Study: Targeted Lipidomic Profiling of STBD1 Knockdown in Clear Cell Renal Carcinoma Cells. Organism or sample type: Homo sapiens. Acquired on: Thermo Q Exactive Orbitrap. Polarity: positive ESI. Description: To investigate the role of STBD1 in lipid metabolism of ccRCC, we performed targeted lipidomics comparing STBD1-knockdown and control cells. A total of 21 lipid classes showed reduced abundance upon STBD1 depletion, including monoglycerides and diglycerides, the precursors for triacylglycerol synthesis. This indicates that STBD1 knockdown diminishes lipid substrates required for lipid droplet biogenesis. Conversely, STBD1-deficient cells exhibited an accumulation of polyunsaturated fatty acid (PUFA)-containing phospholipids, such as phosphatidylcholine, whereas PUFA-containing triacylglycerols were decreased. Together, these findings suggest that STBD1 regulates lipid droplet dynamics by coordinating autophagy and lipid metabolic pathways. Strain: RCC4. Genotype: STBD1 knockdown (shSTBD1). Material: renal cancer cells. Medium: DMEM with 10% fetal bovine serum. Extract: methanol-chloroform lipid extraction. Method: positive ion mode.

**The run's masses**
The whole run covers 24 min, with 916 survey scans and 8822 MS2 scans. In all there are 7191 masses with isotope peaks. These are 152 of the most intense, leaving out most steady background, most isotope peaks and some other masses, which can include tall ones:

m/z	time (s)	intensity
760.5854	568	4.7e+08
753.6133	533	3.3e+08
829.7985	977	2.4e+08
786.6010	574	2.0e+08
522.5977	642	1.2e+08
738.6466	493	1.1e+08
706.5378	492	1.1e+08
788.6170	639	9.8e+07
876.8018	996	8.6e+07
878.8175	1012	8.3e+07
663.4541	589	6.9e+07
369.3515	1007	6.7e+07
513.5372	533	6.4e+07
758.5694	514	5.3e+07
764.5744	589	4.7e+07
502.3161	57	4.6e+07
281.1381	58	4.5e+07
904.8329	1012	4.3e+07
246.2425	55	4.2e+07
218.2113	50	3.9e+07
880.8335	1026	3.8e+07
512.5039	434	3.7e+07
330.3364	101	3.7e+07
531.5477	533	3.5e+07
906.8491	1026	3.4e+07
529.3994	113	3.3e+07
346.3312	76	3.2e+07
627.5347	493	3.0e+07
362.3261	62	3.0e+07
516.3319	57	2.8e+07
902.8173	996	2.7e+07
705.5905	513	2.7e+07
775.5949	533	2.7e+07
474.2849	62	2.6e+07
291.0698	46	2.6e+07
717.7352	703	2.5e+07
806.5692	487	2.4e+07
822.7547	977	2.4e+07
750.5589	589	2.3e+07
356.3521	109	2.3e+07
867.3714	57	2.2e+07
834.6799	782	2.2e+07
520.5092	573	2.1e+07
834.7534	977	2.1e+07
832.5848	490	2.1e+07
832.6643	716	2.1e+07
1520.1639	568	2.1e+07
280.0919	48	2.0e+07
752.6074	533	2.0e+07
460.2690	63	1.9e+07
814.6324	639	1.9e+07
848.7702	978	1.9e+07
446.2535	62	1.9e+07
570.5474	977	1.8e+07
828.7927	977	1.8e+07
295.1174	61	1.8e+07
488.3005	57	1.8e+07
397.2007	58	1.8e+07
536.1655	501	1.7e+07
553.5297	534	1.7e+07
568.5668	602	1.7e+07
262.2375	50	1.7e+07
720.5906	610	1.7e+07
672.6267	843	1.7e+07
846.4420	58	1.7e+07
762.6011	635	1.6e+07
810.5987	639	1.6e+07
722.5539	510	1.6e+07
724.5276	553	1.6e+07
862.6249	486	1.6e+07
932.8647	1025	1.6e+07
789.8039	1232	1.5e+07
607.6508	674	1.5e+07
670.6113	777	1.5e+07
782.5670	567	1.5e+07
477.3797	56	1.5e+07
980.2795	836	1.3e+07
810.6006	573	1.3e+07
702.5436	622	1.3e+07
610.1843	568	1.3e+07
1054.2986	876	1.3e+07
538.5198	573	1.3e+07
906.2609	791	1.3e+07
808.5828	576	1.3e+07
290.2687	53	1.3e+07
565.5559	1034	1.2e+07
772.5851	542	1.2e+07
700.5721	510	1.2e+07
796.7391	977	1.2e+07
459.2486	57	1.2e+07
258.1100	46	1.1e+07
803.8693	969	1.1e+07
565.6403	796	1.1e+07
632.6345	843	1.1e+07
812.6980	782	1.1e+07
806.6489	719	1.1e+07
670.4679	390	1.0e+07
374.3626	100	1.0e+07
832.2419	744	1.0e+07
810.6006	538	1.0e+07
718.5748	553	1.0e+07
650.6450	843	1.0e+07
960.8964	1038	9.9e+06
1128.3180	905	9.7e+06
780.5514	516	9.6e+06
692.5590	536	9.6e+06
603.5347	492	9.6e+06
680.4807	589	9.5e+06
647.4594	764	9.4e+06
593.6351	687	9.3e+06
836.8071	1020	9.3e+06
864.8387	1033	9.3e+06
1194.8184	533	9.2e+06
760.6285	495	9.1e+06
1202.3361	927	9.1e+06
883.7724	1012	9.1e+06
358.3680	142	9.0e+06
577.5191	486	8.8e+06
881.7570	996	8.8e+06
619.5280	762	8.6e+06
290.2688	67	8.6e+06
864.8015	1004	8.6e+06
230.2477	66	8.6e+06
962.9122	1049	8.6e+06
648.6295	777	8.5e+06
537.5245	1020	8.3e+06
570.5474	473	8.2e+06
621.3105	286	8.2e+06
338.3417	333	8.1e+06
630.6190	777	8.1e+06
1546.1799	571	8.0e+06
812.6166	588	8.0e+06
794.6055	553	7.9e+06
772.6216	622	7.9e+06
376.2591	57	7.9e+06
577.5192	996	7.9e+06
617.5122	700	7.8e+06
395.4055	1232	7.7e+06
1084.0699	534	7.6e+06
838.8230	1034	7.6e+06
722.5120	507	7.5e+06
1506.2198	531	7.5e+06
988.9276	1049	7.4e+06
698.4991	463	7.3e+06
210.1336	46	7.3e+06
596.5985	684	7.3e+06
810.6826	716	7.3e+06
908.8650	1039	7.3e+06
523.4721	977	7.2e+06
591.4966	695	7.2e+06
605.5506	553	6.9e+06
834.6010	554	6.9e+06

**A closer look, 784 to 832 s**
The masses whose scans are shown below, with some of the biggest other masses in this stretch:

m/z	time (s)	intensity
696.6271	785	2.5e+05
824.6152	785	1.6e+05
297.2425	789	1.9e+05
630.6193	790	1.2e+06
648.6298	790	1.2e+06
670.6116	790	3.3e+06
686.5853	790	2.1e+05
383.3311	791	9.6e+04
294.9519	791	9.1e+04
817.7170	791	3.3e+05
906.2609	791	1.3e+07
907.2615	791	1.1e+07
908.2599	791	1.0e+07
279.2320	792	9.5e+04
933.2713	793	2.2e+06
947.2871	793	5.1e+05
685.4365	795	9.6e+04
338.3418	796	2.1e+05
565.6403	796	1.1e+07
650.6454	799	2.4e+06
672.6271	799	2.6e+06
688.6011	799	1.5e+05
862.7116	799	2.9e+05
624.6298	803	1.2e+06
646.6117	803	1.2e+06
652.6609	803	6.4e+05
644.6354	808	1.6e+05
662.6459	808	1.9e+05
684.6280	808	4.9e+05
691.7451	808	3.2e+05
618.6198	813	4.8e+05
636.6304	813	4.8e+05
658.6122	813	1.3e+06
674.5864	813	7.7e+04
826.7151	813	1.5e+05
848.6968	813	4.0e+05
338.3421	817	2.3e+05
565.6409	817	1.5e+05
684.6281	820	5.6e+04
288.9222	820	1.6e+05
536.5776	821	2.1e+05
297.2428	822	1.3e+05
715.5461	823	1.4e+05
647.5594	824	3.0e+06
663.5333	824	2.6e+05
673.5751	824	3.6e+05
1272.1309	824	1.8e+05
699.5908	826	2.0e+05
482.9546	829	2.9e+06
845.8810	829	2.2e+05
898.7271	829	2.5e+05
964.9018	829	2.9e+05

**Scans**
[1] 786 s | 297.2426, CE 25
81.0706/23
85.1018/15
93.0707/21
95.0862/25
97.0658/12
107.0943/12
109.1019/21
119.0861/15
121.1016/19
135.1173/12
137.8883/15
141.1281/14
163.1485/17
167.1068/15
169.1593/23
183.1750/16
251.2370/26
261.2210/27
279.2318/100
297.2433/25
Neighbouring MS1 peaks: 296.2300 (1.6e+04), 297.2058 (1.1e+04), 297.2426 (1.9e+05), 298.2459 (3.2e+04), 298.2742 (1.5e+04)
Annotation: Fragment formulas: 169.1593 C11H21O+, 121.1016 C9H13+, 109.1019 C8H13+, 95.0862 C7H11+, 93.0707 C7H9+, 81.0706 C6H9+. Composition C18H33O3+; not identified further. (p = 1.00)

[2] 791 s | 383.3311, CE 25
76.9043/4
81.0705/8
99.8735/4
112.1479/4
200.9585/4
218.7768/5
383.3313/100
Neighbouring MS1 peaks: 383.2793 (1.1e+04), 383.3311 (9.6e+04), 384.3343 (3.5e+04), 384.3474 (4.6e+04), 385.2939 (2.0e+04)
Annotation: Ion formula probably C27H43O+. A better scan would help confirm this.

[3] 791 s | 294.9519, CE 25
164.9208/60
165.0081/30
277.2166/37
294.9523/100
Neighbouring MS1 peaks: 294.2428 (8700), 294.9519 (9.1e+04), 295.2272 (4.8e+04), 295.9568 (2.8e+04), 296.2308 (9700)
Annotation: Reads as inorganic or metal-containing ion. A better scan would help confirm this. (p = 0.78)

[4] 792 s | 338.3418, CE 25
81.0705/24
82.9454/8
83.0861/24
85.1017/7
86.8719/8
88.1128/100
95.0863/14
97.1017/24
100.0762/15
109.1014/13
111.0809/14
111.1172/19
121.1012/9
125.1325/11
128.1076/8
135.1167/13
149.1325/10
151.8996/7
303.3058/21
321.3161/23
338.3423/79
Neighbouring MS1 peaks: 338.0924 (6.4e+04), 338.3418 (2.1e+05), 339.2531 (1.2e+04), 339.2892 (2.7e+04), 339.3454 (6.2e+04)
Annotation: Mass differences fit NH3 to 321.3161, H2O + NH3 to 303.3058. Fragments: 321.3161 C22H41O+, 303.3058 C22H39+, 97.1017 C7H13+, 88.1128 C5H14N+, 83.0861 C6H11+, 81.0705 C6H9+. Probably FA 22:1 amide, C22H43NO, as [M+H]+. (p = 0.82)

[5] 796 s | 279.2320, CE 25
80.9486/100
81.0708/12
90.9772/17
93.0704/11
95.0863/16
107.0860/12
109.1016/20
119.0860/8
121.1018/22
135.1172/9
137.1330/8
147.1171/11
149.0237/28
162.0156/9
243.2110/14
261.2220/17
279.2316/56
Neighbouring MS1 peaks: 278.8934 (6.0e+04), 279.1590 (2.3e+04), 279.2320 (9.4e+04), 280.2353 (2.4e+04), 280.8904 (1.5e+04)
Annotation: Fragments with one fitting formula: 121.1018 C9H13+, 109.1016 C8H13+, 107.0860 C8H11+, 95.0863 C7H11+, 81.0708 C6H9+. The spectrum may be mixed.

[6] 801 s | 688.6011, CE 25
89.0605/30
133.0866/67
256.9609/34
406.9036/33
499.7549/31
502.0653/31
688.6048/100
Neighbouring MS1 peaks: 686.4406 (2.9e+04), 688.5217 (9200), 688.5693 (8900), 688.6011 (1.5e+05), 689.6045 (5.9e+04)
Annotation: Composition C42H83KNO3+; not identified further. Another ion of the same compound would help confirm this.

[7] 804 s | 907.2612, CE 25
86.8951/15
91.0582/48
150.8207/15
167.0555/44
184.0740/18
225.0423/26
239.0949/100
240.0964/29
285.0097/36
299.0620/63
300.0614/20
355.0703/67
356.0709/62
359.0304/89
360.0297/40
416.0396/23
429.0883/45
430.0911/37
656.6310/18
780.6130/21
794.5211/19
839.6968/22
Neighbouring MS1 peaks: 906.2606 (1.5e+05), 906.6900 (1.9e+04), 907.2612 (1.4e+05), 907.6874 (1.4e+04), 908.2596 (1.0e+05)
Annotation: Reads as siloxane background ion. (p = 0.95)

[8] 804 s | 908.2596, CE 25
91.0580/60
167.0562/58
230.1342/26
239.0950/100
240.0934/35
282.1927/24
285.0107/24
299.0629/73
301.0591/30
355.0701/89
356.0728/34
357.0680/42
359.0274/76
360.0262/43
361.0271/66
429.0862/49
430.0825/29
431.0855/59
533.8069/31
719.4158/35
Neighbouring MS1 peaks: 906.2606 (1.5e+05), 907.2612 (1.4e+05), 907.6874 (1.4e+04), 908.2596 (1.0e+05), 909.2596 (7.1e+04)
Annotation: Reads as siloxane background ion. (p = 0.95)

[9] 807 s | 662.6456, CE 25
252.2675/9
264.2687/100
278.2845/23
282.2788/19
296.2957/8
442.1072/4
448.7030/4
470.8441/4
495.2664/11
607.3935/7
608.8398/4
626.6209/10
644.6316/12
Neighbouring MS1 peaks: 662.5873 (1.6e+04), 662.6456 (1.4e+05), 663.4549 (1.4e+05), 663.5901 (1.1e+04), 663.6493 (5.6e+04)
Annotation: Cer 18:1;O2/25:1, C43H83NO3, [M+H]+; ceramide by its class-specific fragments. Double-bond positions are not determined.

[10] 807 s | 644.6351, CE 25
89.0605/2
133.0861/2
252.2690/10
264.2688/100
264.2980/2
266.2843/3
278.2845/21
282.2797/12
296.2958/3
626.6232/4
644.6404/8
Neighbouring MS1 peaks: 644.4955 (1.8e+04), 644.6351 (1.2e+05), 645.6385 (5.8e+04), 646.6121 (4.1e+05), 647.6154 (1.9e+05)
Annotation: Elutes with scan 9, and together they fit one molecule, C43H83NO3, as [M+H]+ there and [M+H-H2O]+ here. Cer 18:1;O2/25:1, C43H83NO3, [M+H-H2O]+; ceramide by its class-specific fragments.

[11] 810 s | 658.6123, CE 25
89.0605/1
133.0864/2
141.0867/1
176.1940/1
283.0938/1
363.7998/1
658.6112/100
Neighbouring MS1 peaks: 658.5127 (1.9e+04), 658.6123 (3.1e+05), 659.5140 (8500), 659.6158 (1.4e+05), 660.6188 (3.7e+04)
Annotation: Lipid Cer 41:1;O2 (C41H81NO3, [M+Na]+); chains and positions are not fixed. Another ion of the same compound would help confirm this. (p = 0.93)

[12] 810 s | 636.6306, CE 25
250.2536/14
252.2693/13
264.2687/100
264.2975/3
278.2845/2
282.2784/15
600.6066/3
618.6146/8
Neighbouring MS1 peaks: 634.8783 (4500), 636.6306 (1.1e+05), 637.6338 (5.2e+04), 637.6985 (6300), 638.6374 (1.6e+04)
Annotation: Comes out with scan 11, and together they fit one molecule, C41H81NO3, as [M+Na]+ there and [M+H]+ here. That would make the ion C41H82NO3+.

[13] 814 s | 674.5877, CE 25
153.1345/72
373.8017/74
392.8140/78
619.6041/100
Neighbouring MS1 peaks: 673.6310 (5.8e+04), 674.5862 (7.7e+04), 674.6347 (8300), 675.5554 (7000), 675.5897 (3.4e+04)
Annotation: Elutes with scan 11, and the two masses fit one molecule, C41H81NO3, as [M+Na]+ there and [M+K]+ here. Going by this scan only: Reads as inorganic or metal-containing ion. (p = 0.65)

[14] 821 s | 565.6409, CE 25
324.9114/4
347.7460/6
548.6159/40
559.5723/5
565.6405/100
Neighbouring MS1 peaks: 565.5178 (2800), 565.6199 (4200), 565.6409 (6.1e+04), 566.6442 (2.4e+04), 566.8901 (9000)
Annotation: Mass differences fit NH3 to 548.6159. Ion formula probably C38H81N2+. A better scan would help confirm this. (p = 0.86)

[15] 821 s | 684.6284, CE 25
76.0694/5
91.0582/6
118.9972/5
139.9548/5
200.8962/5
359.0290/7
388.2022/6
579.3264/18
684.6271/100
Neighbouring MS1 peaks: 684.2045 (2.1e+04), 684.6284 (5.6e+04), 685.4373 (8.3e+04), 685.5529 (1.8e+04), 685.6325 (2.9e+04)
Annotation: Ion formula probably C43H83NNaO3+. Another ion of the same compound would help confirm this.

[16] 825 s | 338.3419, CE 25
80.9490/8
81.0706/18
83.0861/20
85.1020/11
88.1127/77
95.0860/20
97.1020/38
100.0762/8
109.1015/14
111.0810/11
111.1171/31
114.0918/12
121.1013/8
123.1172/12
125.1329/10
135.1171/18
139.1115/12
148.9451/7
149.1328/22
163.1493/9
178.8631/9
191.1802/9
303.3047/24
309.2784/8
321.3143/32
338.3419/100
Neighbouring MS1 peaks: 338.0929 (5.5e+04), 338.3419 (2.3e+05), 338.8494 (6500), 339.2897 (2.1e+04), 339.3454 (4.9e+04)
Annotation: Assigned product ions: 149.1328 C11H17+, 111.1171 C8H15+, 97.1020 C7H13+, 95.0860 C7H11+, 88.1127 C5H14N+, 83.0861 C6H11+. Ion C22H44NO+, likely [M+H]+ of C22H43NO; structure open. (p = 0.91) Class: Fatty Acyls.

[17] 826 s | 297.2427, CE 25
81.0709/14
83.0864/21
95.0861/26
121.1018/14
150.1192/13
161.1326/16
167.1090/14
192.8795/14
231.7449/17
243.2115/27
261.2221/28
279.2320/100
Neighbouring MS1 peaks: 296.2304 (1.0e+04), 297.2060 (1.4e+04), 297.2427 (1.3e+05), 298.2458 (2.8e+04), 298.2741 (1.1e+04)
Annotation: Mass differences fit 2 H2O to 261.2221, 3 H2O to 243.2115. Composition C18H33O3+; not identified further.

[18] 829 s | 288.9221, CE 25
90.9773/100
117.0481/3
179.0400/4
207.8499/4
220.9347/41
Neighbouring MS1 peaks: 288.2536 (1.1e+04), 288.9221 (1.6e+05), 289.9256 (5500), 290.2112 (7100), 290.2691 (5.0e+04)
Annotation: Reads as inorganic or metal-containing ion. (p = 0.65)

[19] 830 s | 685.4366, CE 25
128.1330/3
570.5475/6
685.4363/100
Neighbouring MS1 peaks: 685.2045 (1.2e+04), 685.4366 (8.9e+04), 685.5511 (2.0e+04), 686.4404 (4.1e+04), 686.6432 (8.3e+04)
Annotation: Composition C42H63NaO4P+; not identified further. Another ion of the same compound would help confirm this.

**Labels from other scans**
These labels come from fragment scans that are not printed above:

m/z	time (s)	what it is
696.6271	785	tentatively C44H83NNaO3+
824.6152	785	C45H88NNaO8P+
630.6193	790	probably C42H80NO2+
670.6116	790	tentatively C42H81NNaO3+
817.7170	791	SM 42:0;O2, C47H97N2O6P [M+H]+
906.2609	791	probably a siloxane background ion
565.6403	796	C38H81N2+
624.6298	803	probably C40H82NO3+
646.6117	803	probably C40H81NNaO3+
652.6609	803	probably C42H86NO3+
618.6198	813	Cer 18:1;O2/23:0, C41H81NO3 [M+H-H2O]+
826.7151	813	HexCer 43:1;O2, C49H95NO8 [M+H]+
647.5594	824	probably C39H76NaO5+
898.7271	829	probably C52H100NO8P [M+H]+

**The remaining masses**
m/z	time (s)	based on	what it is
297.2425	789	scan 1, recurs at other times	C18H33O3+ (perhaps background, or a peak's tail)
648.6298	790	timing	probably [M+H]+ of the molecule that gives 670.6116 (tentatively C42H81NO3)
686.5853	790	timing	probably [M+K]+ of the molecule that gives 670.6116 (tentatively C42H81NO3)
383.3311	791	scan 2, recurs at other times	tentatively C27H43O+ (perhaps background, or a peak's tail)
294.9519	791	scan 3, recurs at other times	probably an inorganic or metal-containing ion (perhaps background, or a peak's tail)
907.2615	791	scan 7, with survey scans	probably an isotope peak of 906.2609
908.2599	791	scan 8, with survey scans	probably an isotope peak of 906.2609
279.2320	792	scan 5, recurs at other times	not assigned (perhaps background, or a peak's tail)
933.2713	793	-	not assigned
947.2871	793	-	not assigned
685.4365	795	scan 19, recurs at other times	probably C42H63NaO4P+ (perhaps background, or a peak's tail)
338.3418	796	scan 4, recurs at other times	likely FA 22:1 amide, C22H43NO [M+H]+, usually a lab contaminant (perhaps background, or a peak's tail)
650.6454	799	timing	probably [M+H]+ of the molecule that gives 688.6011 (C42H83NO3)
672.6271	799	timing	probably [M+Na]+ of the molecule that gives 688.6011 (C42H83NO3)
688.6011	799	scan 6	probably C42H83KNO3+, which with 650.6454 and 672.6271 fits [M+K]+ of C42H83NO3
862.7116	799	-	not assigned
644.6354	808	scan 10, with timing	probably [M+H-H2O]+ of the molecule that gives 662.6459 (Cer 18:1;O2/25:1)
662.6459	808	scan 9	Cer 18:1;O2/25:1, C43H83NO3 [M+H]+
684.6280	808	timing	probably [M+Na]+ of the molecule that gives 662.6459 (Cer 18:1;O2/25:1)
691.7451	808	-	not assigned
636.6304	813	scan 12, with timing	probably [M+H]+ of the molecule that gives 658.6122 (likely Cer 41:1;O2)
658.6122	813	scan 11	likely Cer 41:1;O2, C41H81NO3 [M+Na]+
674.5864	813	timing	probably [M+K]+ of the molecule that gives 658.6122 (likely Cer 41:1;O2)
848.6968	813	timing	probably [M+Na]+ of the molecule that gives 826.7151 (HexCer 43:1;O2)
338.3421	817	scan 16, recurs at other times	probably C22H43NO [M+H]+ (perhaps background, or a peak's tail)
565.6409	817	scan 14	tentatively C38H81N2+
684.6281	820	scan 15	tentatively C43H83NNaO3+
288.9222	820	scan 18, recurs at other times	probably an inorganic or metal-containing ion (perhaps background, or a peak's tail)
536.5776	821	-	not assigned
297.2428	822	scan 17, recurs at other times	probably C18H33O3+ (perhaps background, or a peak's tail)
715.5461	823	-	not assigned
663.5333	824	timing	probably [M+K]+ of the molecule that gives 647.5594 (C39H76O5)
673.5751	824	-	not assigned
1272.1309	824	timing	probably [2M+Na]+ of the molecule that gives 647.5594 (C39H76O5)
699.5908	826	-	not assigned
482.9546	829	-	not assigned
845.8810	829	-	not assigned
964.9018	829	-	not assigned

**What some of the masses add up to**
- At 790 s, 3 masses probably come from one molecule, C42H81NO3: 670.6116 [M+Na]+, 648.6298 [M+H]+ and 686.5853 [M+K]+.
- At 799 s, 3 masses probably come from one molecule, C42H83NO3: 688.6011 [M+K]+, 650.6454 [M+H]+ and 672.6271 [M+Na]+.
- At 808 s, 3 masses probably come from one molecule, Cer 18:1;O2/25:1 (C43H83NO3): 662.6459 [M+H]+, 684.6280 [M+Na]+ and 644.6354 [M+H-H2O]+.
- At 813 s, 3 masses probably come from one molecule, likely Cer 41:1;O2 (C41H81NO3): 658.6122 [M+Na]+, 636.6304 [M+H]+ and 674.5864 [M+K]+.
- At 813 s, 2 masses probably come from one molecule, HexCer 43:1;O2 (C49H95NO8): 826.7151 [M+H]+ and 848.6968 [M+Na]+.
- At 824 s, 3 masses probably come from one molecule, C39H76O5: 647.5594 [M+Na]+, 663.5333 [M+K]+ and 1272.1309 [2M+Na]+.